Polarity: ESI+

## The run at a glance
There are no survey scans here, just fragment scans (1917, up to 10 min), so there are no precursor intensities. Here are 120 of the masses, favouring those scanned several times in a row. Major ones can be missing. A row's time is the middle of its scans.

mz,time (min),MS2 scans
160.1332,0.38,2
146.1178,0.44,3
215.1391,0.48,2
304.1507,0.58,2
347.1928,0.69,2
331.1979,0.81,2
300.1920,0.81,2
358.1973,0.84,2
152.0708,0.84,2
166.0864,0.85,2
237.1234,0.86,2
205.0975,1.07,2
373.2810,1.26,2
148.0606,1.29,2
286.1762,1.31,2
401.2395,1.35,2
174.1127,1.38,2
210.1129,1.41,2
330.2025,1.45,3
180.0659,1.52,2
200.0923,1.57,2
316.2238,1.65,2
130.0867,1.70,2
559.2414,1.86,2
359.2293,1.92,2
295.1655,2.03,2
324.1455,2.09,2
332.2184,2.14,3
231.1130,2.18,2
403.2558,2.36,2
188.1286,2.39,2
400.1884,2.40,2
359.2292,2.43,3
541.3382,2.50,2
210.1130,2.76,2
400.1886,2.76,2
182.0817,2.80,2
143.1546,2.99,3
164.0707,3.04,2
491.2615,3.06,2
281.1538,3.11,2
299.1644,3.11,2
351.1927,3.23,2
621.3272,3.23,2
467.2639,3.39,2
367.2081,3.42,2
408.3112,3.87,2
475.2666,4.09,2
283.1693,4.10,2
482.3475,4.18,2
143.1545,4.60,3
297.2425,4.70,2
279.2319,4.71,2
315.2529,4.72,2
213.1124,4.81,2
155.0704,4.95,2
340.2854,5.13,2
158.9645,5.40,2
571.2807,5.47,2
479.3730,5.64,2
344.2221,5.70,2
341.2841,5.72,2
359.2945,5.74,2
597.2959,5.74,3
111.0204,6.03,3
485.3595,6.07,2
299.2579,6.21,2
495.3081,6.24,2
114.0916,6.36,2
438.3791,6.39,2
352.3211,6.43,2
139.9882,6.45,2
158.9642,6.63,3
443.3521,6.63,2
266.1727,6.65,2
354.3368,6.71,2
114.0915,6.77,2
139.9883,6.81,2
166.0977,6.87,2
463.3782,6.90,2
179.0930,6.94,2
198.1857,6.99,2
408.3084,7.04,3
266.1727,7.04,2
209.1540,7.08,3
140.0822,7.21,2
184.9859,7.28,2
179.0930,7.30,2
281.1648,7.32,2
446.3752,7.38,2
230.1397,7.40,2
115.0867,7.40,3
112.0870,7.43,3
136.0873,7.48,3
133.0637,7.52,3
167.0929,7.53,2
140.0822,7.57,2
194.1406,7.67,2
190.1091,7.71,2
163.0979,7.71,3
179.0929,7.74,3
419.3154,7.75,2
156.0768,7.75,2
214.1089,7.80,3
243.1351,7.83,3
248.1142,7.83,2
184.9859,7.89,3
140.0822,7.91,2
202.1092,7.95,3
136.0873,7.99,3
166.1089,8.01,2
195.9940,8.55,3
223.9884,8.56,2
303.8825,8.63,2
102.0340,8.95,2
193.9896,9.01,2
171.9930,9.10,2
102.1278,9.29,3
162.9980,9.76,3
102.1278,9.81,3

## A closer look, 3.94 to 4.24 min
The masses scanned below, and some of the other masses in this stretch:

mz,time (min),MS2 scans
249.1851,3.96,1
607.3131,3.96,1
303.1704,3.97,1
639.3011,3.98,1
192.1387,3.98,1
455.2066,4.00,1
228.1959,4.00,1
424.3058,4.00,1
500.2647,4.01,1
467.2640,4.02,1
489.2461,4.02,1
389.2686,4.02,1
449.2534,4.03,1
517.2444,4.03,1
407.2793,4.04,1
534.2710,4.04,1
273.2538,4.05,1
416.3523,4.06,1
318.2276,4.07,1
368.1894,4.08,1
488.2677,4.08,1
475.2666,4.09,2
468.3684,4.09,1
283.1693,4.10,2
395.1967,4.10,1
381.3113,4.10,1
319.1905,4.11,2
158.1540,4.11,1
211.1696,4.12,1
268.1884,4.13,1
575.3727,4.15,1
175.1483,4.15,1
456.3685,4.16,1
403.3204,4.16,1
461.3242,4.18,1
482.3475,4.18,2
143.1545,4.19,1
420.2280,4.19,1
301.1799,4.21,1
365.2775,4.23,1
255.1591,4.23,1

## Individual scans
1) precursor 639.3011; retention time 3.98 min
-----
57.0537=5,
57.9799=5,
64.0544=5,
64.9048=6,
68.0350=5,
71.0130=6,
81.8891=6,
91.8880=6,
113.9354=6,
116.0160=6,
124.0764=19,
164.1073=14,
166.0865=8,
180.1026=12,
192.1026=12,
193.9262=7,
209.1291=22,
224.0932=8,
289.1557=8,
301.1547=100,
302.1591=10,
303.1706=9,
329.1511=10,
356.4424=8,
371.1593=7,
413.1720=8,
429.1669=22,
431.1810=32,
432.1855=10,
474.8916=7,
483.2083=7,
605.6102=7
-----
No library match. No confident formula. Low-mass fragments fit 166.0865 C9H12NO2+, 164.1073 C10H14NO+, 124.0764 C7H10NO+, 71.0130 C3H3O2+.

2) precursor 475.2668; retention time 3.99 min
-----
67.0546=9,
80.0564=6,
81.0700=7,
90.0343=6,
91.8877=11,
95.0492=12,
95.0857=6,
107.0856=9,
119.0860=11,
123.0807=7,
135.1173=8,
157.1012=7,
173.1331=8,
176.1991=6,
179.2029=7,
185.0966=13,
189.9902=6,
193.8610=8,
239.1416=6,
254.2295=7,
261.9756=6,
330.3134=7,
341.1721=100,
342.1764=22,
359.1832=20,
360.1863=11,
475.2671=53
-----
Ion C25H40NaO7+, likely [M+Na]+ of C25H40O7; structure open.
Peak formulas, by exact mass: 67.0546 C5H7+ | 81.0700 C6H9+ | 95.0492 C6H7O+ | 95.0857 C7H11+ | 107.0856 C8H11+ | 119.0860 C9H11+ | 123.0807 C8H11O+ | 135.1173 C10H15+ | 157.1012 C12H13+ | 173.1331 C13H17+ | 185.0966 C13H13O+ | 239.1416 C15H20NaO+ | 341.1721 C19H26NaO4+ | 359.1832 C19H28NaO5+ | 475.2671 C25H40NaO7+ (precursor)
Structure candidates for C25H40O7 [M+Na]+, most likely first: CCC(C)(C)C(=O)OC1CC(CO)C=C2C=CC(C)C(CCC(O)CC(O)CC(=O)O)C21, p=0.22 | CCC(C)(C)C(=O)OC1CC(C)C(O)C2=CC(O)C(C)C(CCC3CC(O)CC(=O)O3)C21, p=0.15 | other, p=0.63

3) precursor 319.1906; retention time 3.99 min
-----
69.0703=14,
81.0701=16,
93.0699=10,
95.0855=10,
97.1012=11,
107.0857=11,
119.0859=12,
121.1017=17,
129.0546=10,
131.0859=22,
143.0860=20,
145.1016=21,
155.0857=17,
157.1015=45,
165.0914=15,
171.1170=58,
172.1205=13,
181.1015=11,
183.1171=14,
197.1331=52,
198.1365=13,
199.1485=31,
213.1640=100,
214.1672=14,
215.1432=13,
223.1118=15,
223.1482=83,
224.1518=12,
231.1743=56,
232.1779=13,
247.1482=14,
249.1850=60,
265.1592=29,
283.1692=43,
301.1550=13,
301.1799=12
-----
Composition C19H27O4+; not identified further.
Peak formulas, by exact mass: 69.0703 C5H9+ | 81.0701 C6H9+ | 93.0699 C7H9+ | 95.0855 C7H11+ | 97.1012 C7H13+ | 107.0857 C8H11+ | 119.0859 C9H11+ | 121.1017 C9H13+ | 129.0546 C6H9O3+ | 131.0859 C10H11+ | 143.0860 C11H11+ | 145.1016 C11H13+ | 155.0857 C12H11+ | 157.1015 C12H13+ | 165.0914 C10H13O2+ | 171.1170 C13H15+ | 183.1171 C14H15+ | 197.1331 C15H17+ | 199.1485 C15H19+ | 213.1640 C16H21+ | 215.1432 C15H19O+ | 223.1118 C16H15O+ | 223.1482 C17H19+ | 231.1743 C16H23O+ (C3H4O3 lost) | 247.1482 C19H19+ | 249.1850 C16H25O2+ (C3H2O2 lost) | 265.1592 C19H21O+ (3 H2O lost) | 283.1692 C19H23O2+ (2 H2O lost) | 301.1799 C19H25O3+ (H2O lost)

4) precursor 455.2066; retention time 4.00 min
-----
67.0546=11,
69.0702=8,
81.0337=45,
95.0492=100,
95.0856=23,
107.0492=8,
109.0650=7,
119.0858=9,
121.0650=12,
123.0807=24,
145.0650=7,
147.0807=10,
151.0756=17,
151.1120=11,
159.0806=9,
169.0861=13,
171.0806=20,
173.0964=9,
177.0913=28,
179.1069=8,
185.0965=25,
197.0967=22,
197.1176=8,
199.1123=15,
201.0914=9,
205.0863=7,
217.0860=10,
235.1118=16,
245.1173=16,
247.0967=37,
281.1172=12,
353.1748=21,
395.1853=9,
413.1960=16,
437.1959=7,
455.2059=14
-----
Composition C26H31O7+; not identified further.
Peak formulas, by exact mass: 67.0546 C5H7+ | 69.0702 C5H9+ | 81.0337 C5H5O+ | 95.0492 C6H7O+ | 95.0856 C7H11+ | 107.0492 C7H7O+ | 109.0650 C7H9O+ | 119.0858 C9H11+ | 121.0650 C8H9O+ | 123.0807 C8H11O+ | 145.0650 C10H9O+ | 147.0807 C10H11O+ | 151.0756 C9H11O2+ | 151.1120 C10H15O+ | 159.0806 C11H11O+ | 169.0861 C9H13O3+ | 171.0806 C12H11O+ | 173.0964 C12H13O+ | 177.0913 C11H13O2+ | 179.1069 C11H15O2+ | 185.0965 C13H13O+ | 197.0967 C14H13O+ | 197.1176 C11H17O3+ | 199.1123 C14H15O+ | 201.0914 C13H13O2+ | 205.0863 C12H13O3+ | 217.0860 C13H13O3+ | 235.1118 C17H15O+ | 245.1173 C15H17O3+ | 247.0967 C14H15O4+ | 281.1172 C18H17O3+ | 353.1748 C22H25O4+ | 395.1853 C24H27O5+ (C2H4O2 lost) | 413.1960 C24H29O6+ (C2H2O lost) | 437.1959 C26H29O6+ (H2O lost) | 455.2059 C26H31O7+ (precursor)

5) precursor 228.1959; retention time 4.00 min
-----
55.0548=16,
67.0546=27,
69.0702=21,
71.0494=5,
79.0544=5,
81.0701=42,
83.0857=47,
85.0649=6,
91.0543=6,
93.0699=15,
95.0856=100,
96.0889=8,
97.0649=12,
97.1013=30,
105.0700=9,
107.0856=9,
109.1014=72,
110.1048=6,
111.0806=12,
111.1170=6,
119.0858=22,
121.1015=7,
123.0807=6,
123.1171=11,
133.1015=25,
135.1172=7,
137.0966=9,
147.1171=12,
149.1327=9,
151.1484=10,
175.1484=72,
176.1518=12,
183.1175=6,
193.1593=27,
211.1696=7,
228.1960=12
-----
Composition C13H26NO2+; not identified further.
Peak formulas, by exact mass: 55.0548 C4H7+ | 67.0546 C5H7+ | 69.0702 C5H9+ | 71.0494 C4H7O+ | 79.0544 C6H7+ | 81.0701 C6H9+ | 83.0857 C6H11+ | 85.0649 C5H9O+ | 91.0543 C7H7+ | 93.0699 C7H9+ | 95.0856 C7H11+ | 97.0649 C6H9O+ | 97.1013 C7H13+ | 105.0700 C8H9+ | 107.0856 C8H11+ | 109.1014 C8H13+ | 111.0806 C7H11O+ | 111.1170 C8H15+ | 119.0858 C9H11+ | 121.1015 C9H13+ | 123.0807 C8H11O+ | 123.1171 C9H15+ | 133.1015 C10H13+ | 135.1172 C10H15+ | 147.1171 C11H15+ | 149.1327 C11H17+ | 151.1484 C11H19+ (C2H7NO2 lost) | 175.1484 C13H19+ (2 H2O + NH3 lost) | 193.1593 C13H21O+ (H2O + NH3 lost) | 211.1696 C13H23O2+ (NH3 lost) | 228.1960 C13H26NO2+ (precursor)

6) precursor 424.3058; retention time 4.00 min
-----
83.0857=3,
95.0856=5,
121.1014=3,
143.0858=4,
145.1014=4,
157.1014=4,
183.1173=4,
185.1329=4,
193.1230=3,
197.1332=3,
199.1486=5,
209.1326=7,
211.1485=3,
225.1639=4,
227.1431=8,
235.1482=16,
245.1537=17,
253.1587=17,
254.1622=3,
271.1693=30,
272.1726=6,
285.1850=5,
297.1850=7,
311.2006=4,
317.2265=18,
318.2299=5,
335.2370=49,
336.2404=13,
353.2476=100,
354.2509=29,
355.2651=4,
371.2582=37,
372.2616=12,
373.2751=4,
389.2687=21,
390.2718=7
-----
[M+NH4]+ of C24H38O5; best candidate, uncertain: 7-Ketodeoxycholic acid, CC(CCC(=O)O)C1CCC2C3C(=O)CC4CC(O)CCC4(C)C3CC(O)C12C.
Peak formulas, by exact mass: 95.0856 C7H11+ | 143.0858 C11H11+ | 145.1014 C11H13+ | 157.1014 C12H13+ | 199.1486 C15H19+ | 209.1326 C16H17+ | 225.1639 C17H21+ | 227.1431 C16H19O+ | 311.2006 C21H27O2+ | 335.2370 C24H31O+ | 353.2476 C24H33O2+ | 371.2582 C24H35O3+ (2 H2O + NH3 lost) | 389.2687 C24H37O4+ (H2O + NH3 lost)
Structure candidates for C24H38O5 [M+NH4]+, most likely first: 7-Ketodeoxycholic acid, CC(CCC(=O)O)C1CCC2C3C(=O)CC4CC(O)CCC4(C)C3CC(O)C12C, p=0.67 | other, p=0.33

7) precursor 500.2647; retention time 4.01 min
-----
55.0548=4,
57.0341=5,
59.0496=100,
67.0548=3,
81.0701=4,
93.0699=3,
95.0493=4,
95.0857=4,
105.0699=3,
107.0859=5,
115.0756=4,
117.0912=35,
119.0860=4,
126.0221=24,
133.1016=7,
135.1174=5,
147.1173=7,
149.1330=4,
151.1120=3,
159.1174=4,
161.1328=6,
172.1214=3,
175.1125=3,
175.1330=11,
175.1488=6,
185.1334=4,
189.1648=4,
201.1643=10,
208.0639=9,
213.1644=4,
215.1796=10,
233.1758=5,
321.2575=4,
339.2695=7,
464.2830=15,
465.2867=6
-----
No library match. No confident formula. Low-mass fragments fit 161.1328 C12H17+, 147.1173 C11H15+, 135.1174 C10H15+, 133.1016 C10H13+, 117.0912 C6H13O2+, 107.0859 C8H11+, 59.0496 C3H7O+.

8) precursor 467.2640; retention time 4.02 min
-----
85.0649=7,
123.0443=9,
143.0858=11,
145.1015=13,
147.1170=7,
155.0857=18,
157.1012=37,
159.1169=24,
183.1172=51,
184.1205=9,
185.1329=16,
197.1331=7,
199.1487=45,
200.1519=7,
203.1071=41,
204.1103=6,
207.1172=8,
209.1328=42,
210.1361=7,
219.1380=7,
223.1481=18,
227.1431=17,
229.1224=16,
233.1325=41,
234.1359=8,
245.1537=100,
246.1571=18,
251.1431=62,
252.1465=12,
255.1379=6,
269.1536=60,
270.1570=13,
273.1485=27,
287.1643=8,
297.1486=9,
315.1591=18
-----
Ion C25H39O8+, likely [M+H]+ of C25H38O8; structure open.
Peak formulas, by exact mass: 85.0649 C5H9O+ | 123.0443 C7H7O2+ | 143.0858 C11H11+ | 145.1015 C11H13+ | 147.1170 C11H15+ | 155.0857 C12H11+ | 157.1012 C12H13+ | 159.1169 C12H15+ | 183.1172 C14H15+ | 185.1329 C14H17+ | 197.1331 C15H17+ | 199.1487 C15H19+ | 203.1071 C13H15O2+ | 207.1172 C16H15+ | 209.1328 C16H17+ | 219.1380 C14H19O2+ | 223.1481 C17H19+ | 227.1431 C16H19O+ | 229.1224 C15H17O2+ | 233.1325 C18H17+ | 245.1537 C16H21O2+ | 251.1431 C18H19O+ | 255.1379 C17H19O2+ | 273.1485 C17H21O3+ | 287.1643 C18H23O3+

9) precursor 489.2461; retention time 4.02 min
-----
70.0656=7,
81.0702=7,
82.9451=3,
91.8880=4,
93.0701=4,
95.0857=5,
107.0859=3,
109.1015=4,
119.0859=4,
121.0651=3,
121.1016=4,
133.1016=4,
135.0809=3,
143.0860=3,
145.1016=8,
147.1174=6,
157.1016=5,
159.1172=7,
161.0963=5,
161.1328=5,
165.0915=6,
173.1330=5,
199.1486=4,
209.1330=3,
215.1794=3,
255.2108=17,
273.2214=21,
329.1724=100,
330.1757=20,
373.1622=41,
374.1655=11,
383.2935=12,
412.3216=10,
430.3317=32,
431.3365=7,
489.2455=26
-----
Comes out with scan 8, and together they fit one molecule, C25H38O8, as [M+H]+ there and [M+Na]+ here. So this ion is probably C25H38NaO8+.
Peak formulas, by exact mass: 81.0702 C6H9+ | 95.0857 C7H11+ | 109.1015 C8H13+ | 119.0859 C9H11+ | 145.1016 C11H13+ | 147.1174 C11H15+ | 157.1016 C12H13+ | 159.1172 C12H15+ | 161.0963 C11H13O+ | 161.1328 C12H17+ | 165.0915 C10H13O2+ | 173.1330 C13H17+ | 255.2108 C19H27+ | 273.2214 C19H29O+ | 329.1724 C18H26NaO4+ | 373.1622 C19H26NaO6+ | 489.2455 C25H38NaO8+ (precursor)

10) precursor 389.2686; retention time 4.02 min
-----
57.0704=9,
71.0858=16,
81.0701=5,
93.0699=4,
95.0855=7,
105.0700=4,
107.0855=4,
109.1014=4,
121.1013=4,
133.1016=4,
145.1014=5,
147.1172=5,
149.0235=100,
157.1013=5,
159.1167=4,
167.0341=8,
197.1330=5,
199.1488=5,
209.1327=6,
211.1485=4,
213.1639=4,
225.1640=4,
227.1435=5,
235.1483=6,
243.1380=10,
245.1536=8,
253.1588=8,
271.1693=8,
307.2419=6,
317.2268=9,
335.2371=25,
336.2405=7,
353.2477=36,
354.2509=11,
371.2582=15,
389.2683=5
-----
Appears at about the same time as scan 6, and the two masses fit one molecule, C24H38O5, as [M+NH4]+ there and [M+H-H2O]+ here. The ion is then C24H37O4+.
Peak formulas, by exact mass: 57.0704 C4H9+ | 71.0858 C5H11+ | 81.0701 C6H9+ | 93.0699 C7H9+ | 95.0855 C7H11+ | 145.1014 C11H13+ | 147.1172 C11H15+ | 149.0235 C8H5O3+ | 157.1013 C12H13+ | 159.1167 C12H15+ | 167.0341 C8H7O4+ | 197.1330 C15H17+ | 199.1488 C15H19+ | 209.1327 C16H17+ | 211.1485 C16H19+ | 227.1435 C16H19O+ | 243.1380 C16H19O2+ | 245.1536 C16H21O2+ | 271.1693 C18H23O2+ | 307.2419 C23H31+ | 317.2268 C24H29+ | 335.2371 C24H31O+ (3 H2O lost) | 353.2477 C24H33O2+ (2 H2O lost) | 371.2582 C24H35O3+ (H2O lost) | 389.2683 C24H37O4+ (precursor)

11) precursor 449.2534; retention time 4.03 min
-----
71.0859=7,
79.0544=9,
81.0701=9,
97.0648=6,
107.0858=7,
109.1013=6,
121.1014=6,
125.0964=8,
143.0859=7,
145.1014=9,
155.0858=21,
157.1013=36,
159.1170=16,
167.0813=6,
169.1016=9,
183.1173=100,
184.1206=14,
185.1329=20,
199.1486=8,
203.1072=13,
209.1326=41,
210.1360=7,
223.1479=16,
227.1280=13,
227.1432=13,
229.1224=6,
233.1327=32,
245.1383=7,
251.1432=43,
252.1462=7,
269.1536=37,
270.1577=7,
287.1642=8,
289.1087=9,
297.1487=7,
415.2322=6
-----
Elutes with scan 8, and together they fit one molecule, C25H38O8, as [M+H]+ there and [M+H-H2O]+ here. Going by this scan only: Tentatively CCC(C)(C)C(=O)OC1CC(C(=O)O)C=C2C=CC(C)C(CCC3CC(O)CC(=O)O3)C21 or a related isomer (C25H36O7, [M+H]+).
Peak formulas, by exact mass: 71.0859 C5H11+ | 79.0544 C6H7+ | 81.0701 C6H9+ | 97.0648 C6H9O+ | 107.0858 C8H11+ | 109.1013 C8H13+ | 121.1014 C9H13+ | 125.0964 C8H13O+ | 143.0859 C11H11+ | 145.1014 C11H13+ | 155.0858 C12H11+ | 157.1013 C12H13+ | 159.1170 C12H15+ | 169.1016 C13H13+ | 183.1173 C14H15+ | 185.1329 C14H17+ | 199.1486 C15H19+ | 203.1072 C13H15O2+ | 209.1326 C16H17+ | 223.1479 C17H19+ | 227.1280 C12H19O4+ | 227.1432 C16H19O+ | 229.1224 C15H17O2+ | 233.1327 C18H17+ | 245.1383 C12H21O5+ | 269.1536 C18H21O2+ | 287.1642 C18H23O3+
Structure candidates for C25H36O7 [M+H]+, most likely first: CCC(C)(C)C(=O)OC1CC(C(=O)O)C=C2C=CC(C)C(CCC3CC(O)CC(=O)O3)C21, p=0.26 | CCC(C)(C)C(=O)OC1(C(=O)O)CC=CC2=CCC(C)C(CCC3CC(O)CC(=O)O3)C21, p=0.05 | other, p=0.69

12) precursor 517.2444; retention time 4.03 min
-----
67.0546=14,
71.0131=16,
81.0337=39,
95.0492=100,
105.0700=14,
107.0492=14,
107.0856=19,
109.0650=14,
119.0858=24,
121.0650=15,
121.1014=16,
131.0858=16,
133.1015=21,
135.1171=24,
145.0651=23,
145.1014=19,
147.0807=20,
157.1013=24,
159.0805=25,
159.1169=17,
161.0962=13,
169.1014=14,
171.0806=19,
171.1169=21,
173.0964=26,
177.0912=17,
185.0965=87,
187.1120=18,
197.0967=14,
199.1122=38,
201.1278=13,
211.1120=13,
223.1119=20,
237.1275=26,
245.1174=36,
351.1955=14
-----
Ion C28H37O9+, likely [M+H]+ of C28H36O9; structure open.
Peak formulas, by exact mass: 67.0546 C5H7+ | 71.0131 C3H3O2+ | 81.0337 C5H5O+ | 95.0492 C6H7O+ | 105.0700 C8H9+ | 107.0492 C7H7O+ | 107.0856 C8H11+ | 109.0650 C7H9O+ | 119.0858 C9H11+ | 121.0650 C8H9O+ | 121.1014 C9H13+ | 131.0858 C10H11+ | 133.1015 C10H13+ | 135.1171 C10H15+ | 145.0651 C10H9O+ | 145.1014 C11H13+ | 147.0807 C10H11O+ | 157.1013 C12H13+ | 159.0805 C11H11O+ | 159.1169 C12H15+ | 161.0962 C11H13O+ | 169.1014 C13H13+ | 171.0806 C12H11O+ | 171.1169 C13H15+ | 173.0964 C12H13O+ | 177.0912 C11H13O2+ | 185.0965 C13H13O+ | 187.1120 C13H15O+ | 197.0967 C14H13O+ | 199.1122 C14H15O+ | 201.1278 C14H17O+ | 211.1120 C15H15O+ | 223.1119 C16H15O+ | 237.1275 C17H17O+ | 245.1174 C15H17O3+ | 351.1955 C23H27O3+

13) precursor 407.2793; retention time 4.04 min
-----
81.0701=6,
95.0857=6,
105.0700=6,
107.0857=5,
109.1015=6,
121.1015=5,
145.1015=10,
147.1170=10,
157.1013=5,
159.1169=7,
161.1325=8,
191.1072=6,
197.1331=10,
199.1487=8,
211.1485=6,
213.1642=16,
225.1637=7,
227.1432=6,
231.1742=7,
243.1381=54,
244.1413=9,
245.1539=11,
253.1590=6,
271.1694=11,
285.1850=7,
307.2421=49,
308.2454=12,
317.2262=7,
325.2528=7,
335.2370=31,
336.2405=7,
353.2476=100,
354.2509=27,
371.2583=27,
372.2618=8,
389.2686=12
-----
Comes out with scan 6, and the two masses fit one molecule, C24H38O5, as [M+NH4]+ there and [M+H]+ here. From this scan alone: Neutral formula C24H38O5 ([M+H]+); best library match 3-alpha-7-beta-12-keto, SMILES C1(=O)CC2C(C(O)CC3CC(O)CCC32C)C2CCC(C(C)CCC(=O)O)C12C.
Peak formulas, by exact mass: 81.0701 C6H9+ | 95.0857 C7H11+ | 105.0700 C8H9+ | 107.0857 C8H11+ | 109.1015 C8H13+ | 121.1015 C9H13+ | 145.1015 C11H13+ | 147.1170 C11H15+ | 157.1013 C12H13+ | 159.1169 C12H15+ | 161.1325 C12H17+ | 191.1072 C12H15O2+ | 197.1331 C15H17+ | 199.1487 C15H19+ | 211.1485 C16H19+ | 213.1642 C16H21+ | 231.1742 C16H23O+ | 245.1539 C16H21O2+ | 307.2421 C23H31+ | 317.2262 C24H29+ | 325.2528 C23H33O+ | 335.2370 C24H31O+ | 353.2476 C24H33O2+ (3 H2O lost) | 371.2583 C24H35O3+ (2 H2O lost) | 389.2686 C24H37O4+ (H2O lost)

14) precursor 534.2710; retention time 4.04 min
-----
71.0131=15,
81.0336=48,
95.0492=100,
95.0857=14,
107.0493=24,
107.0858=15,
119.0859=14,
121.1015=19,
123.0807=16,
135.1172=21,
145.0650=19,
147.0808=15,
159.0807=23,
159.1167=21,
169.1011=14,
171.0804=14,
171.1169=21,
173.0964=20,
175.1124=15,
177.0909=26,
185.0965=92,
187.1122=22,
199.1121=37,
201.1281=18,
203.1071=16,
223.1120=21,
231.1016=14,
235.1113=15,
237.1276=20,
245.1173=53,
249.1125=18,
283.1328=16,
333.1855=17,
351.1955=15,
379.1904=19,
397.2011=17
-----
Appears at about the same time as scan 12, and together they fit one molecule, C28H36O9, as [M+H]+ there and [M+NH4]+ here. The ion is then C28H40NO9+.
Peak formulas, by exact mass: 71.0131 C3H3O2+ | 81.0336 C5H5O+ | 95.0492 C6H7O+ | 95.0857 C7H11+ | 107.0493 C7H7O+ | 107.0858 C8H11+ | 119.0859 C9H11+ | 121.1015 C9H13+ | 123.0807 C8H11O+ | 135.1172 C10H15+ | 145.0650 C10H9O+ | 147.0808 C10H11O+ | 159.0807 C11H11O+ | 159.1167 C12H15+ | 169.1011 C13H13+ | 171.0804 C12H11O+ | 171.1169 C13H15+ | 173.0964 C12H13O+ | 175.1124 C12H15O+ | 177.0909 C11H13O2+ | 185.0965 C13H13O+ | 187.1122 C13H15O+ | 199.1121 C14H15O+ | 201.1281 C14H17O+ | 203.1071 C13H15O2+ | 223.1120 C16H15O+ | 231.1016 C14H15O3+ | 235.1113 C17H15O+ | 237.1276 C17H17O+ | 245.1173 C15H17O3+ | 249.1125 C14H17O4+ | 283.1328 C18H19O3+ | 351.1955 C23H27O3+ | 397.2011 C24H29O5+

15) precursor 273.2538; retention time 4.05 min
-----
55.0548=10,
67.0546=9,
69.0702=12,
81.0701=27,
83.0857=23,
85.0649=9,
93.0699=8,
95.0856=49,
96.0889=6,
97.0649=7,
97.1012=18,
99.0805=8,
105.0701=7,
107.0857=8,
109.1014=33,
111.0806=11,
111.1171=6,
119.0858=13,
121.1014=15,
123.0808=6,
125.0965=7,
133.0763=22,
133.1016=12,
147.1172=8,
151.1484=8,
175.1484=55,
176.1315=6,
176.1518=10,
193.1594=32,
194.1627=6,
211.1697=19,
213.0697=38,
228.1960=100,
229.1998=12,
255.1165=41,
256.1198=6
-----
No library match. Candidate ion formulas, none certain: C15H33N2O2+, score 0.15. Neutral losses: C2H7N to 228.1960. Low-mass fragments fit 151.1484 C11H19+, 111.1171 C8H15+, 109.1014 C8H13+, 99.0805 C6H11O+, 97.1012 C7H13+, 95.0856 C7H11+, 85.0649 C5H9O+, 83.0857 C6H11+, 81.0701 C6H9+, 69.0702 C5H9+, 67.0546 C5H7+, 55.0548 C4H7+.

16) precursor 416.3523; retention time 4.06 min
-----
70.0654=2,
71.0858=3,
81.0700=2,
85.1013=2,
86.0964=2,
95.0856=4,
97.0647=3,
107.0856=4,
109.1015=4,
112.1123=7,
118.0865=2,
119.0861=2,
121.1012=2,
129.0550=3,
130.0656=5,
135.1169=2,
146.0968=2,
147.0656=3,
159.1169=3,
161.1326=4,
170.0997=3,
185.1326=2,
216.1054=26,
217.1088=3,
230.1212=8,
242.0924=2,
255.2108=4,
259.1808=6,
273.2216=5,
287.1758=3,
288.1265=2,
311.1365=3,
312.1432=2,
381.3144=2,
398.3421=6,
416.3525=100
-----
Tentative composition C27H46NO2+.

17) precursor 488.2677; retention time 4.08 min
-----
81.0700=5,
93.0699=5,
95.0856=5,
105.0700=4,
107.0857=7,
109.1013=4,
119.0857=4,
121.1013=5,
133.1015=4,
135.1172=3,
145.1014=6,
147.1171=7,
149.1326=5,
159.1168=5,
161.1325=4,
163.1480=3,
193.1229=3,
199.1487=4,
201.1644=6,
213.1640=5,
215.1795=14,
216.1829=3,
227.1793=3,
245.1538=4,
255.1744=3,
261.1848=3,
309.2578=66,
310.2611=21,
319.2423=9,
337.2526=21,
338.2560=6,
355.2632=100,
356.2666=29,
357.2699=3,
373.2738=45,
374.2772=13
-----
Ion C24H42NO7S+, likely [M+NH4]+ of C24H38O7S; structure open.

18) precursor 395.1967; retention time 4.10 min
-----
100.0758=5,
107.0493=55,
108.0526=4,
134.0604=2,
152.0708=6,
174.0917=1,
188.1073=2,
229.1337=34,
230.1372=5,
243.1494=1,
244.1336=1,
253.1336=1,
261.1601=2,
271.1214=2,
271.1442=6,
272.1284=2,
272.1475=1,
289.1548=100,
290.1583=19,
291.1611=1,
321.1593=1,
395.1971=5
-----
Ion C23H27N2O4+, likely [M+H]+ of C23H26N2O4; structure open.
Peak formulas, by exact mass: 100.0758 C5H10NO+ | 107.0493 C7H7O+ | 152.0708 C8H10NO2+ | 229.1337 C14H17N2O+ | 271.1442 C16H19N2O2+ | 289.1548 C16H21N2O3+ | 395.1971 C23H27N2O4+ (precursor)

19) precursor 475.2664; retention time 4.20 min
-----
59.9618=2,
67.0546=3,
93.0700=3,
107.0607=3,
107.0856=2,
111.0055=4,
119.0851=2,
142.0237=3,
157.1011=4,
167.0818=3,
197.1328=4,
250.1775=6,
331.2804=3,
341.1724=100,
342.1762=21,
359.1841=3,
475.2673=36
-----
Ion C25H40NaO7+, likely [M+Na]+ of C25H40O7; structure open.
Peak formulas, by exact mass: 111.0055 C3H4NaO3+ | 157.1011 C12H13+ | 341.1724 C19H26NaO4+ | 475.2673 C25H40NaO7+ (precursor)
Structure candidates for C25H40O7 [M+Na]+, most likely first: CCC(C)(C)C(=O)OC1CC(CO)C=C2C=CC(C)C(CCC(O)CC(O)CC(=O)O)C21, p=0.30 | CCC(C)(C)C(=O)OC1CC(C)C(O)C2=CC(O)C(C)C(CCC3CC(O)CC(=O)O3)C21, p=0.22 | other, p=0.48

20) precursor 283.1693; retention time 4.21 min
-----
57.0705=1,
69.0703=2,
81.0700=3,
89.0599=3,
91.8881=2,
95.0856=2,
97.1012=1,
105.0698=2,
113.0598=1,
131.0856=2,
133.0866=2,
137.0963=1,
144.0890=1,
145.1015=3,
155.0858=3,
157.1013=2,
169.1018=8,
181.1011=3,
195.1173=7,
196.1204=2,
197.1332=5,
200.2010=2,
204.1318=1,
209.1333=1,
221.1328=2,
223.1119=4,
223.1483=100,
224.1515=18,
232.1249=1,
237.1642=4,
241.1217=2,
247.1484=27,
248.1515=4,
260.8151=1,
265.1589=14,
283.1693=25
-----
Composition C19H23O2+; not identified further.
Peak formulas, by exact mass: 169.1018 C13H13+ | 195.1173 C15H15+ (C4H8O2 lost) | 197.1332 C15H17+ (C4H6O2 lost) | 223.1119 C16H15O+ (C3H8O lost) | 223.1483 C17H19+ (C2H4O2 lost) | 247.1484 C19H19+ (2 H2O lost) | 265.1589 C19H21O+ (H2O lost) | 283.1693 C19H23O2+ (precursor)

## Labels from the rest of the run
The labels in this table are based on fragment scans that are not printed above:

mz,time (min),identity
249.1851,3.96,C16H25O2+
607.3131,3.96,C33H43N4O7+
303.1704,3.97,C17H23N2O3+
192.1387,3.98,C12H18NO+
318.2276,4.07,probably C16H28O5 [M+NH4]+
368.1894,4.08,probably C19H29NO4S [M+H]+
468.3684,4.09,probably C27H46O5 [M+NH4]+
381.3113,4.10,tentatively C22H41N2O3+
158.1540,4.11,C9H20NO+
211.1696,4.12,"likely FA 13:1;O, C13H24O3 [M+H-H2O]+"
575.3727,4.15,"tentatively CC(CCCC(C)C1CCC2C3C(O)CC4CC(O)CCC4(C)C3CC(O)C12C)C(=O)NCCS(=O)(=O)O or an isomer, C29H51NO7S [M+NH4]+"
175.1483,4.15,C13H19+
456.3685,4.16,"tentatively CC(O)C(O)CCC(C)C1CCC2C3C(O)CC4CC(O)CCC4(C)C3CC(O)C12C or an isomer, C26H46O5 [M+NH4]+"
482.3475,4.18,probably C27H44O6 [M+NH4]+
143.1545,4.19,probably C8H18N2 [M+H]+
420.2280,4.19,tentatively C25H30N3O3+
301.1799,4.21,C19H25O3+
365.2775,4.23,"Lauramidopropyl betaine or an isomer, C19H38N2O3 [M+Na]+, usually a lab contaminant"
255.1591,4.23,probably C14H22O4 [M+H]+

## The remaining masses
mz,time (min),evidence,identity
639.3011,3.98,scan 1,unlabelled
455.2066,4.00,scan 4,C26H31O7+
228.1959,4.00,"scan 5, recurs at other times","C13H26NO2+ (perhaps background, or a peak's tail)"
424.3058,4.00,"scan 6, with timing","tentatively 7-Ketodeoxycholic acid, C24H38O5 [M+NH4]+, though it may just be [M+NH4]+ of the molecule that gives 407.2793 (putatively 3-alpha-7-beta-12-keto)"
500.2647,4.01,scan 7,unlabelled
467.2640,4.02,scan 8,probably C25H38O8 [M+H]+
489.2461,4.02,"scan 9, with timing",probably [M+Na]+ of the molecule that gives 467.2640 (C25H38O8)
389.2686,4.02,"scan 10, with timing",probably [M+H-H2O]+ of the molecule that gives 407.2793 (putatively 3-alpha-7-beta-12-keto)
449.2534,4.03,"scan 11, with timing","tentatively CCC(C)(C)C(=O)OC1CC(C(=O)O)C=C2C=CC(C)C(CCC3CC(O)CC(=O)O3)C21 or an isomer, C25H36O7 [M+H]+, though it may just be [M+H-H2O]+ of the molecule that gives 467.2640 (C25H38O8)"
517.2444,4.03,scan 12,probably C28H36O9 [M+H]+
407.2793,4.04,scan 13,"putatively 3-alpha-7-beta-12-keto, C24H38O5 [M+H]+"
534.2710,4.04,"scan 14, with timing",probably [M+NH4]+ of the molecule that gives 517.2444 (C28H36O9)
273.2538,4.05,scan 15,unlabelled
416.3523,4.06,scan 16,tentatively C27H46NO2+
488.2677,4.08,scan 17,probably C24H38O7S [M+NH4]+
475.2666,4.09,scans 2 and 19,probably C25H40O7 [M+Na]+
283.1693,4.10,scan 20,C19H23O2+
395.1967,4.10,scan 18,probably C23H26N2O4 [M+H]+
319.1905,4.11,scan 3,C19H27O4+
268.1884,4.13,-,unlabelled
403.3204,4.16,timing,probably [M+H-2H2O]+ of the molecule that gives 456.3685 (C26H46O5)
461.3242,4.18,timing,probably [M+Na]+ of the molecule that gives 456.3685 (C26H46O5)

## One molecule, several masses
- At 4.02 min, 2 masses probably come from one molecule, C25H38O8: 467.2640 [M+H]+ and 489.2461 [M+Na]+.
- At 4.03 min, 2 masses probably come from one molecule, C28H36O9: 517.2444 [M+H]+ and 534.2710 [M+NH4]+.
- At 4.04 min, 2 masses probably come from one molecule, putatively 3-alpha-7-beta-12-keto (C24H38O5): 407.2793 [M+H]+ and 389.2686 [M+H-H2O]+.
- At 4.16 min, 3 masses probably come from one molecule, tentatively CC(O)C(O)CCC(C)C1CCC2C3C(O)CC4CC(O)CCC4(C)C3CC(O)C12C or an isomer (C26H46O5): 456.3685 [M+NH4]+, 461.3242 [M+Na]+ and 403.3204 [M+H-2H2O]+.